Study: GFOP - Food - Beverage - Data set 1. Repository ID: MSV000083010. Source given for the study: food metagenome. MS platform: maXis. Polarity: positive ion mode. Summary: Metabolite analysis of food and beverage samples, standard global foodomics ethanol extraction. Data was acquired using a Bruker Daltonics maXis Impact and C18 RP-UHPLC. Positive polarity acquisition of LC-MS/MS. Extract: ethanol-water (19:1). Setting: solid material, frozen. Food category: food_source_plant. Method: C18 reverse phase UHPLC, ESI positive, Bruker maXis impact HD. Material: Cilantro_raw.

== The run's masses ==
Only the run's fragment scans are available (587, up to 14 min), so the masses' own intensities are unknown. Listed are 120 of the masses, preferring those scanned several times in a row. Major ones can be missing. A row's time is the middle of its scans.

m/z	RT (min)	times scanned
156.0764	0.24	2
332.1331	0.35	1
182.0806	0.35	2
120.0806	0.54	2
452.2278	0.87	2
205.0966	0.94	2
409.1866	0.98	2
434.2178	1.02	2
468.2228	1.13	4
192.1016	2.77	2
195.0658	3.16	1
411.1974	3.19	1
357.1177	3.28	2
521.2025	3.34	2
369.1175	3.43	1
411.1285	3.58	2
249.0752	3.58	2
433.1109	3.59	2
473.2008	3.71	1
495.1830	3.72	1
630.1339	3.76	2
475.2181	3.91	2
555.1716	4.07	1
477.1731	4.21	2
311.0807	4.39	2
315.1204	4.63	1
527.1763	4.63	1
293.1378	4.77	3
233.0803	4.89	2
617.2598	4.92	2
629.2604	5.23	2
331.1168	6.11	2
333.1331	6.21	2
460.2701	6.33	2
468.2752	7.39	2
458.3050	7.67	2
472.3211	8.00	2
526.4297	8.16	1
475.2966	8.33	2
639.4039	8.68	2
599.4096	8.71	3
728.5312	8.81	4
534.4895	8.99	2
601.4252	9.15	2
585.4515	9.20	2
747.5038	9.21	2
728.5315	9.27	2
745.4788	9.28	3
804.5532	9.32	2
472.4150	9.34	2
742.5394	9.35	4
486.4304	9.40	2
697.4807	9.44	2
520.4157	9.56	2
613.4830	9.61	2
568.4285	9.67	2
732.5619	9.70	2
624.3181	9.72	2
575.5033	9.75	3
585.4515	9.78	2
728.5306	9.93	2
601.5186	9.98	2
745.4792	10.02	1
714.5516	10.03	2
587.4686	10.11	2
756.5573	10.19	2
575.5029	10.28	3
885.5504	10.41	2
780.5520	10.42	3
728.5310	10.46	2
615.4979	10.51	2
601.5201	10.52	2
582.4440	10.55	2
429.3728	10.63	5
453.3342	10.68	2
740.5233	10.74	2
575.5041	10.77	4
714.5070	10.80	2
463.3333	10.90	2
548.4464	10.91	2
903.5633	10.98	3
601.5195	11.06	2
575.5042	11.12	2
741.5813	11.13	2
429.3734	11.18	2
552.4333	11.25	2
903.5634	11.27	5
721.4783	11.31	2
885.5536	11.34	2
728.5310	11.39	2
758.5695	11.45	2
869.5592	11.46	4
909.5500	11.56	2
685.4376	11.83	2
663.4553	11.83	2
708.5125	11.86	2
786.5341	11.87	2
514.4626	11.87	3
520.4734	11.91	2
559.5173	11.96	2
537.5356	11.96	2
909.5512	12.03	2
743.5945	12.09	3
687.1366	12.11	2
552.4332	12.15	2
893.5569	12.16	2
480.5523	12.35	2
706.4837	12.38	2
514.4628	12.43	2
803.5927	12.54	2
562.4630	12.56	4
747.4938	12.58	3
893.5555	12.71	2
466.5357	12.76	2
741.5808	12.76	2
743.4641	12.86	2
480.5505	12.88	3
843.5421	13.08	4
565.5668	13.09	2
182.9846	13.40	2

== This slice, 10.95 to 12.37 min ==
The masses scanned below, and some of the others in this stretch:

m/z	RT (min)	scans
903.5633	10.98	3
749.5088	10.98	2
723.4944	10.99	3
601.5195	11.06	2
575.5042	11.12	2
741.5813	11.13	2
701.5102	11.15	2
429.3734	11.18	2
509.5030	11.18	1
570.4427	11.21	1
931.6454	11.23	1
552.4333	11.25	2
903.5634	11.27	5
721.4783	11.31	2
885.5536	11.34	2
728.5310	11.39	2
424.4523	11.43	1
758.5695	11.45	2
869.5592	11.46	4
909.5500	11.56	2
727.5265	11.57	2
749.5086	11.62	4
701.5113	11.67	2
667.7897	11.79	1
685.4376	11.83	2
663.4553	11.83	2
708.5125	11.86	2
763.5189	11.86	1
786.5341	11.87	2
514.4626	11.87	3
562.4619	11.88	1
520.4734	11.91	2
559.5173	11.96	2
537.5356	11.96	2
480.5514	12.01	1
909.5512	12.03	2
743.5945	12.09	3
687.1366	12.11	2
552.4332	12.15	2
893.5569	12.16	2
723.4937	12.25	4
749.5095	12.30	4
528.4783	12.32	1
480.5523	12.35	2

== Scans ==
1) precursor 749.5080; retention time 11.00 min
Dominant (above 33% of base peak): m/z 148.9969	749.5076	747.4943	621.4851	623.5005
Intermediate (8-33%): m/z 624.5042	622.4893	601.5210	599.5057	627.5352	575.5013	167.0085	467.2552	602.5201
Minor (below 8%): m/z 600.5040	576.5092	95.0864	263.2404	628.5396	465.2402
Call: Likely formula C41H75O8P ([M+Na]+, ion C41H75NaO8P+).
Annotated peaks:
  m/z 749.5076 precursor
  m/z 601.5210 C39H69O4+
  m/z 599.5057 C39H67O4+
  m/z 167.0085 C2H9NaO5P+
  m/z 148.9969 C2H7NaO4P+

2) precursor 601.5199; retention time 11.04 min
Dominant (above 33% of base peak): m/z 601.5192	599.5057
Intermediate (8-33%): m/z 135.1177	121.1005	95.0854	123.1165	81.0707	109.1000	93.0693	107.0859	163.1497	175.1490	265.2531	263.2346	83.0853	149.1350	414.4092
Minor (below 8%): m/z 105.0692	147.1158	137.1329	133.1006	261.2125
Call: Ion formula C39H69O4+; adduct and structure open.
Annotated peaks:
  m/z 601.5192 precursor
  m/z 265.2531 C18H33O+
  m/z 147.1158 C11H15+
  m/z 137.1329 C10H17+
  m/z 133.1006 C10H13+
  m/z 123.1165 C9H15+
  m/z 121.1005 C9H13+
  m/z 109.1000 C8H13+
  m/z 107.0859 C8H11+
  m/z 105.0692 C8H9+
  m/z 95.0854 C7H11+
  m/z 93.0693 C7H9+
  m/z 83.0853 C6H11+
  m/z 81.0707 C6H9+

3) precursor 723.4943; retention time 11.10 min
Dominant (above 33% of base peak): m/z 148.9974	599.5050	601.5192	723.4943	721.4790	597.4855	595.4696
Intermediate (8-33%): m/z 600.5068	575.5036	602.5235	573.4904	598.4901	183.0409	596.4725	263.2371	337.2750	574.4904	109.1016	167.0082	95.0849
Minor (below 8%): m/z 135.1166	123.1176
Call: Tentative composition C41H72O8P+. The call may need more than this one scan.
Possible structures for C41H71O8P [M+H]+ (probability):
  CCC=CCC=CCC=CCCCCCCCC(=O)OC(COC(=O)CCCCCCCC=CCC=CCCCCC)COP(=O)(O)OCC: 17%
  none of these: 83%
Annotated peaks:
  m/z 723.4943 precursor
  m/z 601.5192 C39H69O4+
  m/z 599.5050 C39H67O4+
  m/z 575.5036 C37H67O4+
  m/z 337.2750 C21H37O3+
  m/z 263.2371 C18H31O+
  m/z 183.0409 C5H12O5P+
  m/z 135.1166 C10H15+
  m/z 123.1176 C9H15+
  m/z 109.1016 C8H13+
  m/z 95.0849 C7H11+

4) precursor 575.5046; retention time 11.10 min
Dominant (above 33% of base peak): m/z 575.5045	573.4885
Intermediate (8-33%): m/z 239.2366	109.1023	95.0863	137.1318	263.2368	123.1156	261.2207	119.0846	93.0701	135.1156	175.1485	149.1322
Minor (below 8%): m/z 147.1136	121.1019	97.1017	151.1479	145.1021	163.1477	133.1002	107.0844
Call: Tentative composition C37H67O4+.
Annotated peaks:
  m/z 575.5045 precursor
  m/z 263.2368 C18H31O+
  m/z 261.2207 C18H29O+
  m/z 239.2366 C16H31O+
  m/z 175.1485 C13H19+
  m/z 163.1477 C12H19+
  m/z 151.1479 C11H19+
  m/z 149.1322 C11H17+
  m/z 137.1318 C10H17+
  m/z 135.1156 C10H15+
  m/z 133.1002 C10H13+
  m/z 123.1156 C9H15+
  m/z 121.1019 C9H13+
  m/z 119.0846 C9H11+
  m/z 107.0844 C8H11+
  m/z 97.1017 C7H13+
  m/z 95.0863 C7H11+
  m/z 93.0701 C7H9+

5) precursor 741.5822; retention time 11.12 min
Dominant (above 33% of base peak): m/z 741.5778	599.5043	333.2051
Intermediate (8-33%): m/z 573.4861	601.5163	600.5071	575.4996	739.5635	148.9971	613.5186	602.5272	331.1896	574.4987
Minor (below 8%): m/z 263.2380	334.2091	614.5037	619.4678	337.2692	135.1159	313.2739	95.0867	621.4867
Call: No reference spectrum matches. No confident formula. Fragments with one fitting formula: 135.1159 C10H15+.

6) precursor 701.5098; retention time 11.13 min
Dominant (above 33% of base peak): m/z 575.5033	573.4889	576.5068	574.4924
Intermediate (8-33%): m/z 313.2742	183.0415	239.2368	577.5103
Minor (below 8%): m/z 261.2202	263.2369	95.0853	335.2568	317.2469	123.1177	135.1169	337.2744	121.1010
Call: Likely formula C39H73O8P ([M+H]+, ion C39H74O8P+).
Annotated peaks:
  m/z 575.5033 C37H67O4+
  m/z 573.4889 C37H65O4+
  m/z 337.2744 C21H37O3+
  m/z 335.2568 C21H35O3+
  m/z 317.2469 C21H33O2+
  m/z 313.2742 C19H37O3+
  m/z 263.2369 C18H31O+
  m/z 261.2202 C18H29O+
  m/z 239.2368 C16H31O+
  m/z 183.0415 C5H12O5P+
  m/z 135.1169 C10H15+
  m/z 121.1010 C9H13+
  m/z 95.0853 C7H11+

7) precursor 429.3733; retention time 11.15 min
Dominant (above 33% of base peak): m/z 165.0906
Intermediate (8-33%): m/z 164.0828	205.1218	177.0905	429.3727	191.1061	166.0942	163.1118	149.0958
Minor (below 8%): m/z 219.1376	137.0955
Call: Likely formula C29H48O2 ([M+H]+, ion C29H49O2+). Likely class: Prenol lipids.
Annotated peaks:
  m/z 429.3727 precursor
  m/z 219.1376 C14H19O2+
  m/z 205.1218 C13H17O2+
  m/z 191.1061 C12H15O2+
  m/z 177.0905 C11H13O2+
  m/z 165.0906 C10H13O2+
  m/z 164.0828 C10H12O2+•
  m/z 163.1118 C11H15O+
  m/z 149.0958 C10H13O+
  m/z 137.0955 C9H13O+

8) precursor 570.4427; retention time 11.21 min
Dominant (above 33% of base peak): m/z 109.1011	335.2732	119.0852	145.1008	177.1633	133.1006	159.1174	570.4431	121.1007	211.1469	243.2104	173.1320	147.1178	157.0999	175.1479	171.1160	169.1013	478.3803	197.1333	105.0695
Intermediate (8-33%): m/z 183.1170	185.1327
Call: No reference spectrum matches. Candidate ion formulas, none certain: C36H61NO2P+, score 0.11. Fragments with one fitting formula: 173.1320 C13H17+, 171.1160 C13H15+, 169.1013 C13H13+, 159.1174 C12H15+, 157.0999 C12H13+, 145.1008 C11H13+, 133.1006 C10H13+, 121.1007 C9H13+, 119.0852 C9H11+, 109.1011 C8H13+, 105.0695 C8H9+.

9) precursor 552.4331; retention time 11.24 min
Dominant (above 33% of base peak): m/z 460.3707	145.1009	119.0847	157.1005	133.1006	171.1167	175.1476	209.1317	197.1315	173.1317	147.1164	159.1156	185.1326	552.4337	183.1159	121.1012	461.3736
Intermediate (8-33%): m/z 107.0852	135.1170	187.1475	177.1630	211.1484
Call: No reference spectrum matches. No confident formula. Fragments with one fitting formula: 173.1317 C13H17+, 171.1167 C13H15+, 159.1156 C12H15+, 157.1005 C12H13+, 147.1164 C11H15+, 145.1009 C11H13+, 135.1170 C10H15+, 133.1006 C10H13+, 121.1012 C9H13+, 119.0847 C9H11+, 107.0852 C8H11+.

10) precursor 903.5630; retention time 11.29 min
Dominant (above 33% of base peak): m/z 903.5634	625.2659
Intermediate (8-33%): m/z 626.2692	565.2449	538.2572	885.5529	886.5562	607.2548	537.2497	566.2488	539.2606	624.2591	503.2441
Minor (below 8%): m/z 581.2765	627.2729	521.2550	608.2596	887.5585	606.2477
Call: Tentative composition C55H75N4O7+. This ion alone may not settle the call.
Annotated peaks:
  m/z 903.5634 precursor
  m/z 886.5562 C55H74N4O6+•
  m/z 885.5529 C55H73N4O6+ (loss of H2O)
  m/z 625.2659 C35H37N4O7+
  m/z 624.2591 C35H36N4O7+•
  m/z 607.2548 C35H35N4O6+
  m/z 606.2477 C37H36NO7+
  m/z 581.2765 C34H37N4O5+
  m/z 565.2449 C33H33N4O5+
  m/z 538.2572 C34H36NO5+
  m/z 537.2497 C32H33N4O4+

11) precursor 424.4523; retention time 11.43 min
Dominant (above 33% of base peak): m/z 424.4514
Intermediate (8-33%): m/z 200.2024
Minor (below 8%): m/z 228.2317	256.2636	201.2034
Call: Tentative composition C28H58NO+.

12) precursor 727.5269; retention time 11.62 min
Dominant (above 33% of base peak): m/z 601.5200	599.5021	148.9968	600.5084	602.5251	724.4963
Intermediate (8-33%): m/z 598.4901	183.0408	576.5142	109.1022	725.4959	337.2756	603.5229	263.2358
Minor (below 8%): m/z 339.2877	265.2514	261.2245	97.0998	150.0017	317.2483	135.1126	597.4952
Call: Likely formula C41H75O8P ([M+H]+, ion C41H76O8P+). Likely class: Glycerophospholipids.
Possible structures for C41H75O8P [M+H]+ (probability):
  CCC=CCC=CCC=CCCCCCCCC(=O)OC(COC(=O)CCCCCCCCCCCCCCCCC)COP(=O)(O)OCC: 26%
  CCCCCC=CCC=CCCCCCCCCCC(=O)OC(COC(=O)CCCCCCCC=CCCCCCC)COP(=O)(O)OCC: 8%
  none of these: 66%
Annotated peaks:
  m/z 601.5200 C39H69O4+
  m/z 600.5084 C39H68O4+•
  m/z 599.5021 C39H67O4+
  m/z 339.2877 C21H39O3+
  m/z 317.2483 C21H33O2+
  m/z 265.2514 C18H33O+
  m/z 263.2358 C18H31O+
  m/z 183.0408 C5H12O5P+

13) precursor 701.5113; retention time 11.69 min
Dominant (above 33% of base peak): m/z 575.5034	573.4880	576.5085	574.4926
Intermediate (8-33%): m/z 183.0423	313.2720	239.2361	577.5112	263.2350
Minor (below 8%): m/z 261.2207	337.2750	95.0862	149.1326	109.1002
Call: Likely formula C39H73O8P ([M+H]+, ion C39H74O8P+). Likely class: Glycerophospholipids.
Annotated peaks:
  m/z 575.5034 C37H67O4+
  m/z 573.4880 C37H65O4+
  m/z 337.2750 C21H37O3+
  m/z 313.2720 C19H37O3+
  m/z 263.2350 C18H31O+
  m/z 261.2207 C18H29O+
  m/z 239.2361 C16H31O+
  m/z 183.0423 C5H12O5P+
  m/z 149.1326 C11H17+
  m/z 109.1002 C8H13+
  m/z 95.0862 C7H11+

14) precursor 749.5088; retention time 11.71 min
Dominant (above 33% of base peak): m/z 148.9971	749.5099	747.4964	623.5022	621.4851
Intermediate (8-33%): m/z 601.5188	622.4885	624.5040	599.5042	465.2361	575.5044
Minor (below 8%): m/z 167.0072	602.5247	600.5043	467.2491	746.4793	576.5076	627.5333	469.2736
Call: Likely formula C41H75O8P ([M+Na]+, ion C41H75NaO8P+). Likely class: Glycerophospholipids.
Annotated peaks:
  m/z 749.5099 precursor
  m/z 627.5333 C39H72NaO4+
  m/z 599.5042 C39H67O4+
  m/z 575.5044 C37H67O4+
  m/z 465.2361 C23H39NaO6P+
  m/z 167.0072 C2H9NaO5P+
  m/z 148.9971 C2H7NaO4P+

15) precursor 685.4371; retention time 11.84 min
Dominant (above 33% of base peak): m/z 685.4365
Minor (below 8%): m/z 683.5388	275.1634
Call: Tentative composition C42H63NaO4P+. This ion alone may not settle the call.

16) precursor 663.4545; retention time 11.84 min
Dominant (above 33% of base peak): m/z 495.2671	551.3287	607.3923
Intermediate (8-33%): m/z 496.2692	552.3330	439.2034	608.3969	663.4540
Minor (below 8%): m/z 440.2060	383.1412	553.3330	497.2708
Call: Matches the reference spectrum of Tris(2,4-di-tert-butylphenyl)phosphate. Formula C42H63O4P, ion [M+H]+, structure CC(C)(C)c1ccc(OP(=O)(Oc2ccc(C(C)(C)C)cc2C(C)(C)C)Oc2ccc(C(C)(C)C)cc2C(C)(C)C)c(C(C)(C)C)c1. (Organic phosphoric acids and derivatives).
Annotated peaks:
  m/z 663.4540 precursor
  m/z 607.3923 C38H56O4P+ (loss of C4H8)
  m/z 551.3287 C34H48O4P+
  m/z 495.2671 C30H40O4P+
  m/z 439.2034 C26H32O4P+
  m/z 383.1412 C22H24O4P+

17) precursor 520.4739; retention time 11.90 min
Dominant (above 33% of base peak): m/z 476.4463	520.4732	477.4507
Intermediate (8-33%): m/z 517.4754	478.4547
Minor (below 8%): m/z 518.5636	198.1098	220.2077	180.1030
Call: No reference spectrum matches. Candidate ion formulas, none certain: C33H62NO3+, score 0.41.

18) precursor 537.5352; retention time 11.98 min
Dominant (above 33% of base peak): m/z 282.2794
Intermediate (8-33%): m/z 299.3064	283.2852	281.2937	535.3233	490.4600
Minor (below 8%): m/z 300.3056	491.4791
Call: [M+H]+ of C34H68N2O2; a weak lead is N-[2-(hexadecanoylamino)ethyl]hexadecanamide, CCCCCCCCCCCCCCCC(=O)NCCNC(=O)CCCCCCCCCCCCCCC or something close to it. Likely class: Fatty Acyls.
Annotated peaks:
  m/z 491.4791 C33H63O2+ (loss of CH6N2)
  m/z 299.3064 C18H39N2O+
  m/z 282.2794 C18H36NO+
  m/z 281.2937 C18H37N2+

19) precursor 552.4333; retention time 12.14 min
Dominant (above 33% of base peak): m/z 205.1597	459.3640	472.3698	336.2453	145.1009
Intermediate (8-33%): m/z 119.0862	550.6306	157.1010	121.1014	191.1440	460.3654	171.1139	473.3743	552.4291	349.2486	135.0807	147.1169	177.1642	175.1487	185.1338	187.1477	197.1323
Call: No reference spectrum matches. No confident formula. Fragments with one fitting formula: 157.1010 C12H13+, 147.1169 C11H15+, 145.1009 C11H13+, 135.0807 C9H11O+, 121.1014 C9H13+, 119.0862 C9H11+.

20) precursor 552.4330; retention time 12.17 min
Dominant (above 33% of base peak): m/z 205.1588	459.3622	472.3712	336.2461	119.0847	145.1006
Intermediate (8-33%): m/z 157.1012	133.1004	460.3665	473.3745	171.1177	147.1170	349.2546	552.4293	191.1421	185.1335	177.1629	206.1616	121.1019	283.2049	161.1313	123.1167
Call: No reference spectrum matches. No confident formula. Fragments with one fitting formula: 161.1313 C12H17+, 157.1012 C12H13+, 147.1170 C11H15+, 145.1006 C11H13+, 133.1004 C10H13+, 123.1167 C9H15+, 121.1019 C9H13+, 119.0847 C9H11+.

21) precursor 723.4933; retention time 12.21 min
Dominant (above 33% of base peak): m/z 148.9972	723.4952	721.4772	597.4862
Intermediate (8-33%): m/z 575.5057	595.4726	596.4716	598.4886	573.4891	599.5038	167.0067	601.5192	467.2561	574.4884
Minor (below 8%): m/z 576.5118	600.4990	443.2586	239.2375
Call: [M+Na]+ of C39H73O8P; a weak lead is CCCCCC=CCC=CCCCCCCCC(=O)OCC(COP(=O)(O)OCC)OC(=O)CCCCCCCCCCCCCCC or something close to it. Likely class: Glycerophospholipids.
Annotated peaks:
  m/z 723.4952 precursor
  m/z 598.4886 C37H67NaO4+•
  m/z 575.5057 C37H67O4+
  m/z 573.4891 C37H65O4+
  m/z 239.2375 C16H31O+
  m/z 167.0067 C2H9NaO5P+
  m/z 148.9972 C2H7NaO4P+

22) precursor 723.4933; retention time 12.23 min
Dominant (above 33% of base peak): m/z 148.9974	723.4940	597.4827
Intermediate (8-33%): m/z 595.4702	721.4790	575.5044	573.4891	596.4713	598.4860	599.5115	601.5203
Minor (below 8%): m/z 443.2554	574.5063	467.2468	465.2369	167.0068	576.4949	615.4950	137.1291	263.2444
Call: [M+Na]+ of C39H73O8P; a weak lead is CCCCCC=CCC=CCCCCCCCC(=O)OCC(COP(=O)(O)OCC)OC(=O)CCCCCCCCCCCCCCC or something close to it. Likely class: Glycerophospholipids.
Annotated peaks:
  m/z 723.4940 precursor
  m/z 575.5044 C37H67O4+
  m/z 573.4891 C37H65O4+
  m/z 465.2369 C23H39NaO6P+
  m/z 443.2554 C23H40O6P+
  m/z 167.0068 C2H9NaO5P+
  m/z 148.9974 C2H7NaO4P+

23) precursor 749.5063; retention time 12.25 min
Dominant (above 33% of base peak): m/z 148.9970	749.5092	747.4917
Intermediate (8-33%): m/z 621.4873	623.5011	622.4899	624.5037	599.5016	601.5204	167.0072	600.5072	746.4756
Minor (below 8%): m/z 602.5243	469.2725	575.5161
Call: Likely formula C41H75O8P ([M+Na]+, ion C41H75NaO8P+). Likely class: Glycerophospholipids.
Annotated peaks:
  m/z 749.5092 precursor
  m/z 601.5204 C39H69O4+
  m/z 469.2725 C25H42O6P+
  m/z 167.0072 C2H9NaO5P+
  m/z 148.9970 C2H7NaO4P+

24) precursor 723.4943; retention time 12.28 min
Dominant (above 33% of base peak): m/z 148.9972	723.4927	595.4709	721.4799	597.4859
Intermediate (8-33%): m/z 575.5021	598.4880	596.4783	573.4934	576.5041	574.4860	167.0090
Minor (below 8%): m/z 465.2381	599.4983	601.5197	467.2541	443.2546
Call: [M+Na]+ of C39H73O8P; a weak lead is CCCCCC=CCC=CCCCCCCCC(=O)OCC(COP(=O)(O)OCC)OC(=O)CCCCCCCCCCCCCCC or something close to it. Likely class: Glycerophospholipids. A better scan would help confirm this.
Annotated peaks:
  m/z 723.4927 precursor
  m/z 599.4983 C37H68NaO4+
  m/z 467.2541 C23H41NaO6P+
  m/z 465.2381 C23H39NaO6P+
  m/z 148.9972 C2H7NaO4P+

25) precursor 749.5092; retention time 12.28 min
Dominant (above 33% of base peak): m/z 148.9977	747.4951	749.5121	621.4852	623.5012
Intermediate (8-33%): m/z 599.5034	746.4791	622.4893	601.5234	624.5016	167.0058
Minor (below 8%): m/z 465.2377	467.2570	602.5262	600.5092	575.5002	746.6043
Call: Likely formula C41H75O8P ([M+Na]+, ion C41H75NaO8P+). Likely class: Glycerophospholipids.
Annotated peaks:
  m/z 749.5121 precursor
  m/z 467.2570 C25H40O6P+
  m/z 465.2377 C23H39NaO6P+
  m/z 148.9977 C2H7NaO4P+

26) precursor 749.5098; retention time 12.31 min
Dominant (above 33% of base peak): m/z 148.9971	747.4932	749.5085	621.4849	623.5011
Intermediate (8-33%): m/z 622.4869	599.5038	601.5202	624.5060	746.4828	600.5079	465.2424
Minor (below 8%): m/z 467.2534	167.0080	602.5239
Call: Likely formula C41H75O8P ([M+Na]+, ion C41H75NaO8P+). Likely class: Glycerophospholipids.
Annotated peaks:
  m/z 749.5085 precursor
  m/z 601.5202 C39H69O4+
  m/z 599.5038 C39H67O4+
  m/z 167.0080 C2H9NaO5P+
  m/z 148.9971 C2H7NaO4P+

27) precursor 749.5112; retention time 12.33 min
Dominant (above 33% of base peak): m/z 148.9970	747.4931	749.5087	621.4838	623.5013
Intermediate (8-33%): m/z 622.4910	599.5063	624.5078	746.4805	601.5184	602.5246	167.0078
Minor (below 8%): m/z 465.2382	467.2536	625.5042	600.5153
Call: Likely formula C41H75O8P ([M+Na]+, ion C41H75NaO8P+). Likely class: Glycerophospholipids.
Annotated peaks:
  m/z 749.5087 precursor
  m/z 465.2382 C23H39NaO6P+
  m/z 167.0078 C2H9NaO5P+
  m/z 148.9970 C2H7NaO4P+

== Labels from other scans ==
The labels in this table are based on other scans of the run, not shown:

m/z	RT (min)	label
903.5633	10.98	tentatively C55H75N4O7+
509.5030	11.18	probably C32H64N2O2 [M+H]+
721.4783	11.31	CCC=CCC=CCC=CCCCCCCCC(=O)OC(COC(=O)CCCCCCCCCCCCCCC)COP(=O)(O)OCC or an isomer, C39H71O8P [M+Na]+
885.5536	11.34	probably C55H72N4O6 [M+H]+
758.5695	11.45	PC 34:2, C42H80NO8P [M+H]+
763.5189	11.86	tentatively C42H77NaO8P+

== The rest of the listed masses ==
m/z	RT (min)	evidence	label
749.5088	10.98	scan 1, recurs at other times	probably C41H75O8P [M+Na]+ (perhaps background, or a peak's tail)
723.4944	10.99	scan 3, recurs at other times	tentatively C41H72O8P+ (perhaps background, or a peak's tail)
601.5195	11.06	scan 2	C39H69O4+
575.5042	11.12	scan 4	tentatively C37H67O4+
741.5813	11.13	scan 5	unknown
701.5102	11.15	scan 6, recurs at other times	probably C39H73O8P [M+H]+ (perhaps background, or a peak's tail)
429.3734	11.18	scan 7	probably C29H48O2 [M+H]+
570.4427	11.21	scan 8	unknown
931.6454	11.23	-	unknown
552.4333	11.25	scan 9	unknown
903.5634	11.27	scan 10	tentatively C55H75N4O7+
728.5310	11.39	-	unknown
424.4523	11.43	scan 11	tentatively C28H58NO+
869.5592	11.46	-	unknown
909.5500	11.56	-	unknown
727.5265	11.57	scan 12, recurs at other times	probably C41H75O8P [M+H]+ (perhaps background, or a peak's tail)
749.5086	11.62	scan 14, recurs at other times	probably C41H75O8P [M+Na]+ (perhaps background, or a peak's tail)
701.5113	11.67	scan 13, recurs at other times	probably C39H73O8P [M+H]+ (perhaps background, or a peak's tail)
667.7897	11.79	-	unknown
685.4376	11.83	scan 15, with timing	probably [M+Na]+ of the molecule that gives 663.4553 (putatively Tris(2,4-di-tert-butylphenyl)phosphate), usually a lab contaminant
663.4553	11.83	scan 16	putatively Tris(2,4-di-tert-butylphenyl)phosphate, C42H63O4P [M+H]+, usually a lab contaminant
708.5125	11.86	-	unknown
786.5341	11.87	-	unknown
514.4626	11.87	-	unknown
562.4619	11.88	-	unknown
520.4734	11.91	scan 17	unknown
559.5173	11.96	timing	probably [M+Na]+ of the molecule that gives 537.5356 (tentatively N-[2-(hexadecanoylamino)ethyl]hexadecanamide or an isomer), usually a lab contaminant
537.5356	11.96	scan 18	tentatively N-[2-(hexadecanoylamino)ethyl]hexadecanamide or an isomer, C34H68N2O2 [M+H]+, usually a lab contaminant
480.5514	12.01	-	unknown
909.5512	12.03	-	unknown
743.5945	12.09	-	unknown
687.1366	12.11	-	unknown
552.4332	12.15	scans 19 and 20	unknown
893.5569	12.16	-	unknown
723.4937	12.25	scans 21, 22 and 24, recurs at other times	tentatively CCCCCC=CCC=CCCCCCCCC(=O)OCC(COP(=O)(O)OCC)OC(=O)CCCCCCCCCCCCCCC or an isomer, C39H73O8P [M+Na]+ (perhaps background, or a peak's tail)
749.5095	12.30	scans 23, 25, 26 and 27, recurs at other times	probably C41H75O8P [M+Na]+ (perhaps background, or a peak's tail)
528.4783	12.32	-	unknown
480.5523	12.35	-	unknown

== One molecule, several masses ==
- At 11.83 min, 2 masses probably come from one molecule, putatively Tris(2,4-di-tert-butylphenyl)phosphate (C42H63O4P), usually a lab contaminant: 663.4553 [M+H]+ and 685.4376 [M+Na]+.
- At 11.96 min, 2 masses probably come from one molecule, tentatively N-[2-(hexadecanoylamino)ethyl]hexadecanamide or an isomer (C34H68N2O2), usually a lab contaminant: 537.5356 [M+H]+ and 559.5173 [M+Na]+.